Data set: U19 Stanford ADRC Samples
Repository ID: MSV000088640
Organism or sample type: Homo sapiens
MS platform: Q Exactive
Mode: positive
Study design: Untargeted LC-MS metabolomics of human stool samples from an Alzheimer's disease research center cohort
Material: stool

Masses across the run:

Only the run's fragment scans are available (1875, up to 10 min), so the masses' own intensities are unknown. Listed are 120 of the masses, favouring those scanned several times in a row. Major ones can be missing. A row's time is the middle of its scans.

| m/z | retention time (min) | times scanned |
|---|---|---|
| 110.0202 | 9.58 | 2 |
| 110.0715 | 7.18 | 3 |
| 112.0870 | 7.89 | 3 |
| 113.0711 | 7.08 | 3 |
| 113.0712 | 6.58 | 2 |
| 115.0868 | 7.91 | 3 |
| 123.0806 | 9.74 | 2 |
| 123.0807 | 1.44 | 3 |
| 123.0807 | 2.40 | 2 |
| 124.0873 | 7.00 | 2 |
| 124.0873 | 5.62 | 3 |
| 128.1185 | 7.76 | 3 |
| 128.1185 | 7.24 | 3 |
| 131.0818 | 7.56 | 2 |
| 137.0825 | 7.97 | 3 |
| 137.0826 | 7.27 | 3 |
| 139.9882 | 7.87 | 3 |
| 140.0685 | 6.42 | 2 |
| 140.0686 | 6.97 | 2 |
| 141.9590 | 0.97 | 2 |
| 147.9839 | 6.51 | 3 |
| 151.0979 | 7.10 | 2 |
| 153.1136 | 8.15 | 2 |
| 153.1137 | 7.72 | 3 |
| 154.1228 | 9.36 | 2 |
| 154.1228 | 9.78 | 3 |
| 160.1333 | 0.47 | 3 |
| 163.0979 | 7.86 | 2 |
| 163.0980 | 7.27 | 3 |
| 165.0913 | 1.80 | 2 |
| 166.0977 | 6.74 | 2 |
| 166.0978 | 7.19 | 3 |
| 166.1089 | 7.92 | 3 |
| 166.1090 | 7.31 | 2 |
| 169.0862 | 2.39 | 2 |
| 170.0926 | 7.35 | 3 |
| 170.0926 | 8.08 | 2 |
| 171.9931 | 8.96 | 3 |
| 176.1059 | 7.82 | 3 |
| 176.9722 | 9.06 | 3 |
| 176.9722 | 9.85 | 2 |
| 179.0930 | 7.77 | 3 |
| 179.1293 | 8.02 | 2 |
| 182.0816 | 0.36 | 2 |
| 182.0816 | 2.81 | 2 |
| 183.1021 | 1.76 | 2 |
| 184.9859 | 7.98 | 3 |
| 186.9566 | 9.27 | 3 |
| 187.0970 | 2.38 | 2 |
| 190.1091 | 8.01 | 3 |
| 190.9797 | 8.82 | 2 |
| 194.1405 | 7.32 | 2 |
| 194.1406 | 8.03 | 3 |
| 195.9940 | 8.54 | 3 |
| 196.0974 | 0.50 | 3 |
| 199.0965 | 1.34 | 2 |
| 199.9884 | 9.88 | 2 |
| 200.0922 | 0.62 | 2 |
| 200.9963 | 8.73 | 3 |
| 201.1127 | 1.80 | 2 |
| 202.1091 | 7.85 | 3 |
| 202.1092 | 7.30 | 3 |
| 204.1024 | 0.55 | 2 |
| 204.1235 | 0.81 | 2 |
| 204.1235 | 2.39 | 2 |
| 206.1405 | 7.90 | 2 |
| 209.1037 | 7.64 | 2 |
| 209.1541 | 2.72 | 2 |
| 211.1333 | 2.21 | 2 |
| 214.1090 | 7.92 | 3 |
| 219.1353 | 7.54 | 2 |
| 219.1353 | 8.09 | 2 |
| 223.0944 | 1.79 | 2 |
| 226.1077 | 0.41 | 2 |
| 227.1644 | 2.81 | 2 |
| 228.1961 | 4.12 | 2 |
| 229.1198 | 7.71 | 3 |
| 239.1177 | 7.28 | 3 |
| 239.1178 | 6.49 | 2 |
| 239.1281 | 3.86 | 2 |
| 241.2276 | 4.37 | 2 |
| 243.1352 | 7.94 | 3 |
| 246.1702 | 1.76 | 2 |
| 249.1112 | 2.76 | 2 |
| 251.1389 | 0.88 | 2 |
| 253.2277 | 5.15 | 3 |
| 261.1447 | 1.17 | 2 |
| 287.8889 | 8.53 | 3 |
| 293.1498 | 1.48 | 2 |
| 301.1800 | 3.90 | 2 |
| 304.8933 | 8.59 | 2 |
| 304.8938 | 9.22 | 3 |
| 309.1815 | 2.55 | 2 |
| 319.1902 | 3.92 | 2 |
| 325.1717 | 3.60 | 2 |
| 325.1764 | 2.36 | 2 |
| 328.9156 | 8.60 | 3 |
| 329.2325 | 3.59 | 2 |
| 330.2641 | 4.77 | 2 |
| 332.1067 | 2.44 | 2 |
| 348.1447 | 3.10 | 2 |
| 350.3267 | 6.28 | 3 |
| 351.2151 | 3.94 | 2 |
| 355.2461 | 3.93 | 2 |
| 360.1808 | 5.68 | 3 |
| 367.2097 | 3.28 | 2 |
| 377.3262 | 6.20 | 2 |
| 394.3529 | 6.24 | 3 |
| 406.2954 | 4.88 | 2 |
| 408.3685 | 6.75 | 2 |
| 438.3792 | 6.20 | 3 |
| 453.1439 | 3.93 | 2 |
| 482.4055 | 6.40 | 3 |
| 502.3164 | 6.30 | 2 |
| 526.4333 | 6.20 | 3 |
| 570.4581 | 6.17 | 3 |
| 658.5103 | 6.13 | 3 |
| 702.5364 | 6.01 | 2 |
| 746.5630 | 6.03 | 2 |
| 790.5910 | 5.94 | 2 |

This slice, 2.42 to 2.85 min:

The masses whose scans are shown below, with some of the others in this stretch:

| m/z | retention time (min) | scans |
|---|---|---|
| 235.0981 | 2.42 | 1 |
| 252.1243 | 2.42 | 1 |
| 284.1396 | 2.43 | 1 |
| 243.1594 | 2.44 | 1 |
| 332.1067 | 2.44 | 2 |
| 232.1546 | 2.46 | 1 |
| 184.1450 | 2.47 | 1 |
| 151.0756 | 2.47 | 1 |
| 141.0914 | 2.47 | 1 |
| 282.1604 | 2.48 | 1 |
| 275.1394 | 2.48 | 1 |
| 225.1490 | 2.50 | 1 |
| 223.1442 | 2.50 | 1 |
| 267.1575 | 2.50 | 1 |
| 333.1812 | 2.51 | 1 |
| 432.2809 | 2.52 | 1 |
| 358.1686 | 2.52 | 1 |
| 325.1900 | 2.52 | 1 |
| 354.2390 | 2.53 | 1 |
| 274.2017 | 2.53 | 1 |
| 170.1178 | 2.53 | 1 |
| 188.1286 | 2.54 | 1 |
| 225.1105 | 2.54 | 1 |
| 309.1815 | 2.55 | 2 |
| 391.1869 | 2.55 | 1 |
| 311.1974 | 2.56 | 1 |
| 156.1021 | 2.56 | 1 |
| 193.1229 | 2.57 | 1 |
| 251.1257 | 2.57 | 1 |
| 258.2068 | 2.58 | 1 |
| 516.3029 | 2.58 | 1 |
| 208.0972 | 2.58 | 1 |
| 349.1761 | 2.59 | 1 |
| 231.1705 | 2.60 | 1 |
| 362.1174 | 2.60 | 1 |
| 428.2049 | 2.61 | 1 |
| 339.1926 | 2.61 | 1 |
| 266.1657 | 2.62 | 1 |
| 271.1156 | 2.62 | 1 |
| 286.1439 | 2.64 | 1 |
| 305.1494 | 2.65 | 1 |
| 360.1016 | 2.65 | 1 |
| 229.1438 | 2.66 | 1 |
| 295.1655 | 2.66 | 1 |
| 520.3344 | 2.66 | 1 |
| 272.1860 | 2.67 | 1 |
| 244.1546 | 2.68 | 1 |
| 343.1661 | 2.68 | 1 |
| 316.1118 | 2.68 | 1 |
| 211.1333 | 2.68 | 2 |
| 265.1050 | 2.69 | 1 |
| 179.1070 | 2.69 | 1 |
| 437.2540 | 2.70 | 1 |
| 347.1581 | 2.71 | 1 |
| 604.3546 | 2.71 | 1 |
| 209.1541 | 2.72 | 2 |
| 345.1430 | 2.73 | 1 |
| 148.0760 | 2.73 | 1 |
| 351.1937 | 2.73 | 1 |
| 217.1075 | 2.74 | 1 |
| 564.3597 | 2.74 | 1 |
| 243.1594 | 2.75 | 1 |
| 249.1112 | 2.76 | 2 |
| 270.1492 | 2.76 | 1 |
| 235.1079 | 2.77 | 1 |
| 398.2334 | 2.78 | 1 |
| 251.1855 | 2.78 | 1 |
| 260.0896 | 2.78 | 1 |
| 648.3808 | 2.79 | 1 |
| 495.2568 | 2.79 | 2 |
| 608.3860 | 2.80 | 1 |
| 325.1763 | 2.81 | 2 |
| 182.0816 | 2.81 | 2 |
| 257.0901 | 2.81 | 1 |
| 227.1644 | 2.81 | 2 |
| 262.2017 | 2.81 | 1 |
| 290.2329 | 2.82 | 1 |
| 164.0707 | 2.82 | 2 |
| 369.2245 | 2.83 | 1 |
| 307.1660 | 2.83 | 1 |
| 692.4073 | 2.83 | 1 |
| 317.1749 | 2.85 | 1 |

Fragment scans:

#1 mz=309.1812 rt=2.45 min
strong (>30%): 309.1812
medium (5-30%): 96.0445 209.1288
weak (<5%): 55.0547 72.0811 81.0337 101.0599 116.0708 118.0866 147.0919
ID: Composition C16H25N2O4+; not identified further. A better scan would help confirm this.
Peak assignments:
  55.0547 C4H7+
  72.0811 C4H10N+
  81.0337 C5H5O+
  96.0445 C5H6NO+
  101.0599 C5H9O2+
  116.0708 C5H10NO2+ (C11H15NO2 lost)
  118.0866 C5H12NO2+ (C11H13NO2 lost)
  147.0919 C9H11N2+ (C7H14O4 lost)
  209.1288 C11H17N2O2+ (C5H8O2 lost)
  309.1812 precursor

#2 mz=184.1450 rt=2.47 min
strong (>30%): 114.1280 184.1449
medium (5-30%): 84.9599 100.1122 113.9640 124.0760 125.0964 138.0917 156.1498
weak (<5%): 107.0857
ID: Ion formula probably C9H18N3O+.
Possible structures for C9H17N3O [M+H]+ (probability):
  CCCCCC1C(=O)N=C(N)N1C (in silico): 0.12
  none of these: 0.88
Peak assignments:
  100.1122 C6H14N+ (C3H4N2O lost)
  107.0857 C8H11+ (CH7N3O lost)
  114.1280 C7H16N+ (C2H2N2O lost)
  124.0760 C7H10NO+ (C2H8N2 lost)
  125.0964 C8H13O+ (CH5N3 lost)
  138.0917 C8H12NO+ (CH6N2 lost)
  156.1498 C8H18N3+ (CO lost)
  184.1449 precursor

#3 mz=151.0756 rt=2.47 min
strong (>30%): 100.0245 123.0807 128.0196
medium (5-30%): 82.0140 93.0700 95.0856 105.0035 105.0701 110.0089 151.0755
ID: Composition C9H11O2+; not identified further. Much of the strong signal is not assigned to this ion.

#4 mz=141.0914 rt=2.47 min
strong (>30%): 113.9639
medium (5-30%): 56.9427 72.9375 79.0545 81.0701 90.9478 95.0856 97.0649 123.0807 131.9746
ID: Ion C8H13O2+, likely [M+H]+ of C8H12O2; structure open. Much of the strong signal is not assigned to this ion.

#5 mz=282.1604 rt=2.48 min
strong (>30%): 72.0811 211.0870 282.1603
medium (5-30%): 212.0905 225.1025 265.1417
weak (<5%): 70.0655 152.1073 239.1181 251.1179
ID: [M+H]+ of C17H19N3O. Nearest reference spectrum 8-Hydroxy Mirtazapine, CN1CCN2c3ncc(O)cc3Cc3ccccc3C2C1; the fit is partial, so an isomer is as likely.
Peak assignments:
  70.0655 C4H8N+
  72.0811 C4H10N+
  211.0870 C13H11N2O+ (C4H9N lost)
  225.1025 C14H13N2O+ (C3H7N lost)
  239.1181 C15H15N2O+ (C2H5N lost)
  251.1179 C16H15N2O+ (CH5N lost)
  282.1603 precursor

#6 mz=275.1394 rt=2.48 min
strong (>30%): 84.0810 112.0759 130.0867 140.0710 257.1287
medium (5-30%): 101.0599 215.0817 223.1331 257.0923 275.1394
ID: Ion C15H19N2O3+, likely [M+H]+ of C15H18N2O3; structure open. A better scan would help confirm this.
Peak assignments:
  84.0810 C5H10N+ (C10H9NO3 lost)
  101.0599 C5H9O2+ (C10H10N2O lost)
  112.0759 C6H10NO+ (C9H9NO2 lost)
  130.0867 C6H12NO2+ (C9H7NO lost)
  140.0710 C7H10NO2+ (C8H9NO lost)
  215.0817 C12H11N2O2+ (C3H8O lost)
  257.1287 C15H17N2O2+ (H2O lost)
  275.1394 precursor

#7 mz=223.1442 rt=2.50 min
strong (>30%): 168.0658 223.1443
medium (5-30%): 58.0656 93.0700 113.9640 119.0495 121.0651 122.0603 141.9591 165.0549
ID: Ion formula probably C12H19N2O2+. The call may need more than this one scan.
Peak assignments:
  58.0656 C3H8N+ (C9H11NO2 lost)
  93.0700 C7H9+ (C5H10N2O2 lost)
  119.0495 C8H7O+ (C4H12N2O lost)
  121.0651 C8H9O+ (C4H10N2O lost)
  122.0603 C7H8NO+ (C5H11NO lost)
  223.1443 precursor

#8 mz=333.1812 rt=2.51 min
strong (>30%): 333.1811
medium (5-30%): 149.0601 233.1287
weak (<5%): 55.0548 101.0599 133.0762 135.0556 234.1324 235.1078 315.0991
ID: Ion C18H25N2O4+, likely [M+H]+ of C18H24N2O4; structure open.
Peak assignments:
  55.0548 C4H7+
  101.0599 C5H9O2+
  133.0762 C8H9N2+
  135.0556 C7H7N2O+ (C11H18O3 lost)
  149.0601 C9H9O2+ (C9H16N2O2 lost)
  233.1287 C13H17N2O2+ (C5H8O2 lost)
  235.1078 C12H15N2O3+ (C6H10O lost)
  333.1811 precursor

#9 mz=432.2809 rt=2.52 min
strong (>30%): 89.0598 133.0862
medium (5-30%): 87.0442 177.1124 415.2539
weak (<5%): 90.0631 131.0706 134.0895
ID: Likely Nonaethylene glycol, OCCOCCOCCOCCOCCOCCOCCOCCOCCO (C18H38O10, [M+NH4]+). Likely class: Organooxygen compounds.
Possible structures for C18H38O10 [M+NH4]+ (probability):
  Nonaethylene glycol, OCCOCCOCCOCCOCCOCCOCCOCCOCCO: 0.88
  none of these: 0.12
Peak assignments:
  87.0442 C4H7O2+
  89.0598 C4H9O2+ from *CCOCCO
  133.0862 C6H13O3+ from *CCOCCOCCO
  177.1124 C8H17O4+ from *CCOCCOCCOCCO
  415.2539 C18H39O10+ (NH3 lost)

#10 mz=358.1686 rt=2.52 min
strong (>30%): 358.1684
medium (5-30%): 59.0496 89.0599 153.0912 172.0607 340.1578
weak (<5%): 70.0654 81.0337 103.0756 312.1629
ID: Formula candidates: C17H28NO5S+, score 0.89. Assuming C17H28NO5S+: peaks explained: 340.1578 C17H26NO4S+, 312.1629 C16H26NO3S+, 172.0607 C7H10NO4+, 153.0912 C9H13O2+, 103.0756 C5H11O2+, 81.0337 C5H5O+, 70.0654 C4H8N+, 59.0496 C3H7O+. Mass differences fit H2O to 340.1578, CH2O2 to 312.1629.

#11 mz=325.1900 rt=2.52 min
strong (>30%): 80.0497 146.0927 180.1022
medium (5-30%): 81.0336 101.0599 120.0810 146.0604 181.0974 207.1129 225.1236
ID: By mass alone: 146.0927 C5H12N3O2+, 120.0810 C8H10N+, 101.0599 C5H9O2+, 81.0336 C5H5O+, 80.0497 C5H6N+. Possible markers: 120.0810 (phenylalanine immonium).

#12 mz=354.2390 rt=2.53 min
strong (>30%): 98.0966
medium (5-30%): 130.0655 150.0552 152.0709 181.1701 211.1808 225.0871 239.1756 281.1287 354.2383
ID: Ion C18H32N3O4+, likely [M+H]+ of C18H31N3O4; structure open.
Peak assignments:
  98.0966 C6H12N+
  130.0655 C9H8N+
  150.0552 C8H8NO2+
  152.0709 C8H10NO2+
  181.1701 C11H21N2+ (C7H11NO4 lost)
  211.1808 C12H23N2O+ (C6H9NO3 lost)
  225.0871 C10H13N2O4+ (C8H19N lost)
  239.1756 C13H23N2O2+ (C5H9NO2 lost)
  354.2383 precursor

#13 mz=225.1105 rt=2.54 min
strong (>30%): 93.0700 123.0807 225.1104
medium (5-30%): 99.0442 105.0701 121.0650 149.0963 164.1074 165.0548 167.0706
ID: Ion formula probably C10H18NaO4+. The call may need more than this one scan.
Peak assignments:
  93.0700 C7H9+
  99.0442 C5H7O2+ (C5H11NaO2 lost)
  105.0701 C8H9+
  121.0650 C8H9O+
  123.0807 C8H11O+
  149.0963 C10H13O+
  225.1104 precursor

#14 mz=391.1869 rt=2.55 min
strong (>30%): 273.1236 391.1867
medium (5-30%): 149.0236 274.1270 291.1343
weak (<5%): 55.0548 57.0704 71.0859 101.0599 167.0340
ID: Formula candidates: C20H27N2O6+, score 0.65. Assuming C20H27N2O6+: assigned product ions: 291.1343 C15H19N2O4+, 273.1236 C15H17N2O3+, 167.0340 C8H7O4+, 149.0236 C8H5O3+, 101.0599 C5H9O2+, 71.0859 C5H11+, 57.0704 C4H9+, 55.0548 C4H7+.

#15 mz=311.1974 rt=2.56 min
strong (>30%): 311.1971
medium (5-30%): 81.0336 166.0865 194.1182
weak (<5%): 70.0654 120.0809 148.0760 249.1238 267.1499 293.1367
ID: Ion formula probably C16H27N2O4+. Another ion of the same compound would help confirm this.
Peak assignments:
  70.0654 C4H8N+
  81.0336 C5H5O+
  120.0809 C8H10N+ (C8H17NO4 lost)
  148.0760 C9H10NO+ (C7H17NO3 lost)
  166.0865 C9H12NO2+ (C7H15NO2 lost)
  194.1182 C11H16NO2+ (C5H11NO2 lost)
  249.1238 C13H17N2O3+
  311.1971 precursor

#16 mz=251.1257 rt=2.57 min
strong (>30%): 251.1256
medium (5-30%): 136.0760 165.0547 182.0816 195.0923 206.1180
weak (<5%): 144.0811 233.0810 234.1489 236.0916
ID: Ion formula probably C12H20NaO4+. A better scan would help confirm this.

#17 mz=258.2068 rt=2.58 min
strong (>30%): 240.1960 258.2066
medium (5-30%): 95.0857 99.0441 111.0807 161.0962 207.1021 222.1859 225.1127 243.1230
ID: Ion C14H28NO3+, likely [M+H]+ of C14H27NO3; structure open.
Peak assignments:
  95.0857 C7H11+ (C7H17NO3 lost)
  99.0441 C5H7O2+ (C9H21NO lost)
  111.0807 C7H11O+ (C7H17NO2 lost)
  222.1859 C14H24NO+ (2 H2O lost)
  240.1960 C14H26NO2+ (H2O lost)
  258.2066 precursor

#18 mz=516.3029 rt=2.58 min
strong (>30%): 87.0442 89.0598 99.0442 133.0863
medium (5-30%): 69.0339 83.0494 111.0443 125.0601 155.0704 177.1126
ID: Ion formula probably C22H46NO12+.
Possible structures for C22H42O12 [M+NH4]+ (probability):
  OCCOCCOCCOCCOC1COC2C(OCCOCCOCCOCCO)COC12: 0.28
  O=C(CCCCC(=O)OCCOCCOCCOCCO)OCCOCCOCCOCCO: 0.06
  OCCOCCOCCOCCOCCOC1COC2C(OCCOCCOCCO)COC12 (in silico): 0.03
  none of these: 0.63
Peak assignments:
  69.0339 C4H5O+
  83.0494 C5H7O+
  87.0442 C4H7O2+
  89.0598 C4H9O2+
  99.0442 C5H7O2+
  111.0443 C6H7O2+
  125.0601 C7H9O2+
  133.0863 C6H13O3+
  155.0704 C8H11O3+
  177.1126 C8H17O4+

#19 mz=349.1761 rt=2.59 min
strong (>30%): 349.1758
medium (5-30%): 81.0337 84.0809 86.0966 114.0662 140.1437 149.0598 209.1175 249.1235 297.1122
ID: Ion formula probably C18H25N2O5+.
Peak assignments:
  81.0337 C5H5O+
  84.0809 C5H10N+
  86.0966 C5H12N+
  140.1437 C9H18N+
  149.0598 C9H9O2+
  209.1175 C12H17O3+ (C6H8N2O2 lost)
  249.1235 C13H17N2O3+ (C5H8O2 lost)
  349.1758 precursor

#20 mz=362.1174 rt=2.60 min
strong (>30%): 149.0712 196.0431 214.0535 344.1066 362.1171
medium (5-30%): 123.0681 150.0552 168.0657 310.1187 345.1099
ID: Ion C17H20N3O4S+, likely [M+H]+ of C17H19N3O4S; structure open. Likely class: Benzimidazoles.
Peak assignments:
  123.0681 C7H9NO+•
  149.0712 C8H9N2O+
  150.0552 C8H8NO2+
  168.0657 C8H10NO3+ (C9H10N2OS lost)
  196.0431 C9H10NO2S+ (C8H10N2O2 lost)
  214.0535 C9H12NO3S+ (C8H8N2O lost)
  310.1187 C17H16N3O3+
  344.1066 C17H18N3O3S+ (H2O lost)
  362.1171 precursor

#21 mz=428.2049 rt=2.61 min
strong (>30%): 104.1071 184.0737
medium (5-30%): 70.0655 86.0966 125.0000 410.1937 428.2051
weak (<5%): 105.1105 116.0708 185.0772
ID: Probably LPC 9:1;O2, C17H34NO9P, as [M+H]+.
Peak assignments:
  70.0655 C4H8N+
  86.0966 C5H12N+
  104.1071 C5H14NO+
  116.0708 C5H10NO2+
  125.0000 C2H6O4P+
  184.0737 C5H15NO4P+
  410.1937 C17H33NO8P+ (H2O lost)
  428.2051 precursor

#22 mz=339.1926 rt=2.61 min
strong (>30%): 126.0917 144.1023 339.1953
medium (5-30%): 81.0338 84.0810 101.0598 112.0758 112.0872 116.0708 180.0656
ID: Ion C17H27N2O5+, likely [M+H]+ of C17H26N2O5; structure open. A better scan would help confirm this.
Peak assignments:
  81.0338 C5H5O+
  84.0810 C5H10N+
  101.0598 C5H9O2+
  112.0758 C6H10NO+
  116.0708 C5H10NO2+
  126.0917 C7H12NO+
  144.1023 C7H14NO2+ (C10H13NO3 lost)
  180.0656 C9H10NO3+ (C8H17NO2 lost)
  339.1953 precursor

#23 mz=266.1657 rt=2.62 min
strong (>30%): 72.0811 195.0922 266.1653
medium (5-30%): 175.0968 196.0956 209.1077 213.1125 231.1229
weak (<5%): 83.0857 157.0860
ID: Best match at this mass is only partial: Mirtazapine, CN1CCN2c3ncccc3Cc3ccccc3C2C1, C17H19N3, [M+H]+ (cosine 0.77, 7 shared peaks). Formula candidates: C17H20N3+, score 0.69. Top candidate: [M+H]+ of C17H19N3. Assuming C17H20N3+: assigned ions: 209.1077 C14H13N2+, 195.0922 C13H11N2+, 83.0857 C6H11+, 72.0811 C4H10N+.

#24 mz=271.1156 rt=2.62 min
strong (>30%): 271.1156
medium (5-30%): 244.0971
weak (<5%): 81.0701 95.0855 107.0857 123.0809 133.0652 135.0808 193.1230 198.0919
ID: Composition C11H20NaO6+; not identified further. Another ion of the same compound would help confirm this.
Peak assignments:
  81.0701 C6H9+ (C5H11NaO6 lost)
  95.0855 C7H11+ (C4H9NaO6 lost)
  107.0857 C8H11+
  123.0809 C8H11O+
  133.0652 C9H9O+
  135.0808 C9H11O+
  271.1156 precursor

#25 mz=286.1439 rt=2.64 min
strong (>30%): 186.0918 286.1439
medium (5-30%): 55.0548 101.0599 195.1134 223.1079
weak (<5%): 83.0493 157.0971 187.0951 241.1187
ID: Ion C17H20NO3+, likely [M+H]+ of C17H19NO3; structure open.
Peak assignments:
  55.0548 C4H7+
  83.0493 C5H7O+
  101.0599 C5H9O2+ (C12H11NO lost)
  186.0918 C12H12NO+ (C5H8O2 lost)
  286.1439 precursor

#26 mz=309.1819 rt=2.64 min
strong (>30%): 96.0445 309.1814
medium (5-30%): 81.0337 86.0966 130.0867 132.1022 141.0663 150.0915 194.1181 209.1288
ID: Ion C16H25N2O4+, likely [M+H]+ of C16H24N2O4; structure open. A better scan would help confirm this.
Peak assignments:
  81.0337 C5H5O+
  86.0966 C5H12N+
  96.0445 C5H6NO+
  130.0867 C6H12NO2+ (C10H13NO2 lost)
  132.1022 C6H14NO2+ (C10H11NO2 lost)
  141.0663 C6H9N2O2+ (C10H16O2 lost)
  150.0915 C9H12NO+ (C7H13NO3 lost)
  194.1181 C11H16NO2+ (C5H9NO2 lost)
  209.1288 C11H17N2O2+ (C5H8O2 lost)
  309.1814 precursor

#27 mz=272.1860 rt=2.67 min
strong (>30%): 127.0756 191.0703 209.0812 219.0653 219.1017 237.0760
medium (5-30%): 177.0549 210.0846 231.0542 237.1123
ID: Composition C14H26NO4+; not identified further. A better scan would help confirm this. Much of the strong signal is not assigned to this ion.

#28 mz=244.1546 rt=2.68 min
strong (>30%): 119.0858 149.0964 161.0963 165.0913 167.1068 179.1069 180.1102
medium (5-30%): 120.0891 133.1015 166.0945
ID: [M+NH4]+ of C12H18O4; a weak lead is 12-hydroxyjasmonic acid, O=C(O)CC1CCC(=O)C1CC=CCCO or something close to it.
Possible structures for C12H18O4 [M+NH4]+ (probability):
  12-hydroxyjasmonic acid, O=C(O)CC1CCC(=O)C1CC=CCCO: 0.30
  C=C1CCC(CC(=O)O)C1(C)CCC(=O)O: 0.04
  CC1(CC(=O)O)C=CCCC1(C)CC(=O)O: 0.03
  none of these: 0.63
Peak assignments:
  119.0858 C9H11+
  133.1015 C10H13+
  149.0964 C10H13O+
  161.0963 C11H13O+
  165.0913 C10H13O2+
  167.1068 C10H15O2+ (C2H7NO2 lost)
  179.1069 C11H15O2+

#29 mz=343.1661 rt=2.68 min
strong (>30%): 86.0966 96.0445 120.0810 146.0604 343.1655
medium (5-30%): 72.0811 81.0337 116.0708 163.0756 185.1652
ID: Ion C19H23N2O4+, likely [M+H]+ of C19H22N2O4; structure open. A better scan would help confirm this.
Peak assignments:
  72.0811 C4H10N+
  81.0337 C5H5O+
  86.0966 C5H12N+
  96.0445 C5H6NO+
  116.0708 C5H10NO2+
  120.0810 C8H10N+
  146.0604 C9H8NO+ (C10H15NO3 lost)
  163.0756 C10H11O2+ (C9H12N2O2 lost)
  343.1655 precursor

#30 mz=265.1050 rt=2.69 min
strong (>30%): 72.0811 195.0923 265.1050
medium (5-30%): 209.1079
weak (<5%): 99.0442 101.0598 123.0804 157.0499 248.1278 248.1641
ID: Ion formula probably C12H18NaO5+. A better scan would help confirm this.

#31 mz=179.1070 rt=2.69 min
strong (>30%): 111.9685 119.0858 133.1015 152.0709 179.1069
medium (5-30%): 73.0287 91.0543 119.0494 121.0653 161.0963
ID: Ion C11H15O2+, likely [M+H]+ of C11H14O2; structure open. A better scan would help confirm this.
Peak assignments:
  73.0287 C3H5O2+ (C8H10 lost)
  91.0543 C7H7+ (C4H8O2 lost)
  119.0494 C8H7O+ (C3H8O lost)
  119.0858 C9H11+ (C2H4O2 lost)
  121.0653 C8H9O+ (C3H6O lost)
  133.1015 C10H13+ (CH2O2 lost)
  161.0963 C11H13O+ (H2O lost)
  179.1069 precursor

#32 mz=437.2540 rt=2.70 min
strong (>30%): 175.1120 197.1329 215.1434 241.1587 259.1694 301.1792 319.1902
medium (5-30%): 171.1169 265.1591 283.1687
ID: By mass alone: 171.1169 C13H15+.

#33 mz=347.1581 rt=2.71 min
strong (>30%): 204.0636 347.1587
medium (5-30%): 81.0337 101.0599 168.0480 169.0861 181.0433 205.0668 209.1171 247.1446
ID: Ion formula probably C16H24N2NaO5+. Another ion of the same compound would help confirm this.
Peak assignments:
  81.0337 C5H5O+
  101.0599 C5H9O2+
  169.0861 C9H13O3+ (C7H11N2NaO2 lost)
  204.0636 C9H11NNaO3+ (C7H13NO2 lost)
  209.1171 C12H17O3+ (C4H7N2NaO2 lost)
  247.1446 C14H19N2O2+ (C2H5NaO3 lost)
  347.1587 precursor

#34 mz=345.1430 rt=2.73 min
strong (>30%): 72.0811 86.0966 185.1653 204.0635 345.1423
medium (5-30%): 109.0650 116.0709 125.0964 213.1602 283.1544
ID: Ion formula probably C16H22N2NaO5+. Another ion of the same compound would help confirm this.
Peak assignments:
  72.0811 C4H10N+
  86.0966 C5H12N+
  109.0650 C7H9O+
  116.0709 C5H10NO2+
  125.0964 C8H13O+
  204.0635 C9H11NNaO3+ (C7H11NO2 lost)
  345.1423 precursor

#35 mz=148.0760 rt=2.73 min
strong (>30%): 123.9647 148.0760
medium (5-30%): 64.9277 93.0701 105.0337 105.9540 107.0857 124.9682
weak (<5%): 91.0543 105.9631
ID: Ion formula probably C9H10NO+.

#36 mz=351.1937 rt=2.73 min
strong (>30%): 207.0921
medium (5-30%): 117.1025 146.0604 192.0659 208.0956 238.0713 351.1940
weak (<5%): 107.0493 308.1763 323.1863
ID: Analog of Pratosartan (CCCc1nc2c(n1Cc1ccc(-c3ccccc3-c3nn[nH]n3)cc1)C(=O)CCCC2); mass difference -76.0313, -C6H4. Formula C19H22N6O, [M+H]+. Treat the relationship as a lead only.
Peak assignments:
  117.1025 C5H13N2O+
  207.0921 C14H11N2+ (C5H12N4O lost)
  351.1940 precursor

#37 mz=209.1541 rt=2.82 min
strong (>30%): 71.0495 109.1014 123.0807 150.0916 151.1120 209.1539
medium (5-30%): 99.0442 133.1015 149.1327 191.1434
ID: Ion C13H21O2+, likely [M+H]+ of C13H20O2; structure open.
Possible structures for C13H20O2 [M+H]+ (probability):
  CC(=O)C=CC12OC1(C)CCCC2(C)C: 0.22
  3,5,5-trimethyl-4-(3-oxobutyl)cyclohex-2-en-1-one, CC(=O)CCC1C(C)=CC(=O)CC1(C)C: 0.09
  none of these: 0.69
Peak assignments:
  71.0495 C4H7O+ (C9H14O lost)
  99.0442 C5H7O2+ (C8H14 lost)
  109.1014 C8H13+ (C5H8O2 lost)
  123.0807 C8H11O+ (C5H10O lost)
  133.1015 C10H13+ (C3H8O2 lost)
  149.1327 C11H17+ (C2H4O2 lost)
  151.1120 C10H15O+ (C3H6O lost)
  191.1434 C13H19O+ (H2O lost)
  209.1539 precursor

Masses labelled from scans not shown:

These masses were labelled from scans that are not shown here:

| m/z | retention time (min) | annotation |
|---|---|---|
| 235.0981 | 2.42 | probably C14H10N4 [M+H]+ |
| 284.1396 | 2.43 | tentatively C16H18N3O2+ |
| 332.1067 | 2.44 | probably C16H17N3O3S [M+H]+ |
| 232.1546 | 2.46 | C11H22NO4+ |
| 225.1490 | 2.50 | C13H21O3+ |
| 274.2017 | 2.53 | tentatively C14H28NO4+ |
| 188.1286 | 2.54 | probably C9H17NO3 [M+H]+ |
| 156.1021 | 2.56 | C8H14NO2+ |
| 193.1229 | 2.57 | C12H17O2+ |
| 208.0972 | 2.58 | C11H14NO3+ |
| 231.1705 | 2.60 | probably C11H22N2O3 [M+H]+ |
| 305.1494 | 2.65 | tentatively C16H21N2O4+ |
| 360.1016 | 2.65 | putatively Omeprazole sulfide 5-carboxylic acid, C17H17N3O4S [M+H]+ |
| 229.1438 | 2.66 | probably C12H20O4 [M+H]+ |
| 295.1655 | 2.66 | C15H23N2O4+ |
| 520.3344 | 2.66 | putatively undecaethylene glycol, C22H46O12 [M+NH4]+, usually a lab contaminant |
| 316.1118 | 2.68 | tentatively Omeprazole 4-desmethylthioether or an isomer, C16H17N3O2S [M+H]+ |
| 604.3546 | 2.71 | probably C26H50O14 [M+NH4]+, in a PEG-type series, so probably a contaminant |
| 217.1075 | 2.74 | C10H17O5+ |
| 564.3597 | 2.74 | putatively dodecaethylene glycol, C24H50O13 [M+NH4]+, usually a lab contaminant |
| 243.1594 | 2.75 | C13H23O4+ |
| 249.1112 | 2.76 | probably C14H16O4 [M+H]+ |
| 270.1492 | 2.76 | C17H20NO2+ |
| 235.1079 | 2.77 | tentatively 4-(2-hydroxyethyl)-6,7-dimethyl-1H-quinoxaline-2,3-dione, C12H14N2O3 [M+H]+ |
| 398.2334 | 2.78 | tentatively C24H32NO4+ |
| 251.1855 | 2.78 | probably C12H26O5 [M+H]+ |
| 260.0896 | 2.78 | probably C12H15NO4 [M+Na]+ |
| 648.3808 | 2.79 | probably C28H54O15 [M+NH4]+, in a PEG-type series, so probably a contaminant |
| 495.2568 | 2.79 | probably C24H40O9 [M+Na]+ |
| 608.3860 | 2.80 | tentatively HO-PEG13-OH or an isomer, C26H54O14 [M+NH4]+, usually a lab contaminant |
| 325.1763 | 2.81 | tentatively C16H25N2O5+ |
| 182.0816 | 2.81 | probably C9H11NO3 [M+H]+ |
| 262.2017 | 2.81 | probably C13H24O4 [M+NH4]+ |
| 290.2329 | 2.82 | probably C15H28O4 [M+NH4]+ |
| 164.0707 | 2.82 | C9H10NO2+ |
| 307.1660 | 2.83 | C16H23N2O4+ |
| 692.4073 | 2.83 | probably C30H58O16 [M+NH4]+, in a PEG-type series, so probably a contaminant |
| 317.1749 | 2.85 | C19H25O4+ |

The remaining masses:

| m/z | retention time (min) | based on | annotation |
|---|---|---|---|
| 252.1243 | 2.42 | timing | probably [M+NH4]+ of the molecule that gives 235.0981 (C14H10N4) |
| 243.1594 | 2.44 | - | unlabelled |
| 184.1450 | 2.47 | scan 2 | tentatively C9H18N3O+ |
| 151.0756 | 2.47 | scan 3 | probably C9H11O2+ (the spectrum may be mixed) |
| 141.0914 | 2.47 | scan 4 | probably C8H12O2 [M+H]+ (the spectrum may be mixed) |
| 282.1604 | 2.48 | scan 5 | tentatively 8-Hydroxy Mirtazapine or an isomer, C17H19N3O [M+H]+ |
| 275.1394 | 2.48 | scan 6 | probably C15H18N2O3 [M+H]+ |
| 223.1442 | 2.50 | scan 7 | tentatively C12H19N2O2+ |
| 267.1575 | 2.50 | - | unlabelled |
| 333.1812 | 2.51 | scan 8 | probably C18H24N2O4 [M+H]+ |
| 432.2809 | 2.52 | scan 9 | likely Nonaethylene glycol, C18H38O10 [M+NH4]+, usually a lab contaminant |
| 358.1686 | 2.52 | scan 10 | unlabelled |
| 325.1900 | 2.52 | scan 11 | unlabelled |
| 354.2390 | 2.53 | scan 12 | probably C18H31N3O4 [M+H]+ |
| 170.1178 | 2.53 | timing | probably [M+H-H2O]+ of the molecule that gives 188.1286 (C9H17NO3) |
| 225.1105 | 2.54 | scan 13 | tentatively C10H18NaO4+ |
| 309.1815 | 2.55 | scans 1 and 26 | probably C16H24N2O4 [M+H]+ |
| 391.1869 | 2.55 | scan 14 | unlabelled |
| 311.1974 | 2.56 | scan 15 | tentatively C16H27N2O4+ |
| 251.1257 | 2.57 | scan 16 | tentatively C12H20NaO4+ |
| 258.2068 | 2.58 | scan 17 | probably C14H27NO3 [M+H]+ |
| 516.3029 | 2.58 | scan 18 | tentatively C22H46NO12+, in a PEG-type series, so probably a contaminant |
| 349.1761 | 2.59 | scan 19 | tentatively C18H25N2O5+ |
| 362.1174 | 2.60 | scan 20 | probably C17H19N3O4S [M+H]+ |
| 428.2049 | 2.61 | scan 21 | likely LPC 9:1;O2, C17H34NO9P [M+H]+ |
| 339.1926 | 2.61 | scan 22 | probably C17H26N2O5 [M+H]+ |
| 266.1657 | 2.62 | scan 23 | unlabelled |
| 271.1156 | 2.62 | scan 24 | probably C11H20NaO6+ |
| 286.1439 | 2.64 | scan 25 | probably C17H19NO3 [M+H]+ |
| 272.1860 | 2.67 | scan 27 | probably C14H26NO4+ (the spectrum may be mixed) |
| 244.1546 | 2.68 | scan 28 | tentatively 12-hydroxyjasmonic acid or an isomer, C12H18O4 [M+NH4]+ |
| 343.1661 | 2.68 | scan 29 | probably C19H22N2O4 [M+H]+ |
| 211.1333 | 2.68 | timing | probably [M+H-H2O]+ of the molecule that gives 229.1438 (C12H20O4) |
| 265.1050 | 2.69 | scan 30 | tentatively C12H18NaO5+ |
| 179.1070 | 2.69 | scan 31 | probably C11H14O2 [M+H]+ |
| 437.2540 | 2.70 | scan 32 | unlabelled |
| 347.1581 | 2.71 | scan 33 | tentatively C16H24N2NaO5+ |
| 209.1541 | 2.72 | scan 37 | probably C13H20O2 [M+H]+ |
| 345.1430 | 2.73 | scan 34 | tentatively C16H22N2NaO5+ |
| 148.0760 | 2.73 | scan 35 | tentatively C9H10NO+ |
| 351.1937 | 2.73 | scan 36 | probably C19H22N6O [M+H]+ |
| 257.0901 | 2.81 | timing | probably [M+Na]+ of the molecule that gives 235.1079 (C12H14N2O3) |
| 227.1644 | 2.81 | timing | probably [M+H-H2O]+ of the molecule that gives 262.2017 (C13H24O4) |
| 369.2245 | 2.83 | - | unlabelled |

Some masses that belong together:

- At 2.42 min, 2 masses probably come from one molecule, C14H10N4: 235.0981 [M+H]+ and 252.1243 [M+NH4]+.
- At 2.54 min, 2 masses probably come from one molecule, C9H17NO3: 188.1286 [M+H]+ and 170.1178 [M+H-H2O]+.
- At 2.66 min, 2 masses probably come from one molecule, C12H20O4: 229.1438 [M+H]+ and 211.1333 [M+H-H2O]+.
- At 2.77 min, 2 masses probably come from one molecule, tentatively 4-(2-hydroxyethyl)-6,7-dimethyl-1H-quinoxaline-2,3-dione (C12H14N2O3): 235.1079 [M+H]+ and 257.0901 [M+Na]+.
- At 2.81 min, 2 masses probably come from one molecule, C13H24O4: 262.2017 [M+NH4]+ and 227.1644 [M+H-H2O]+.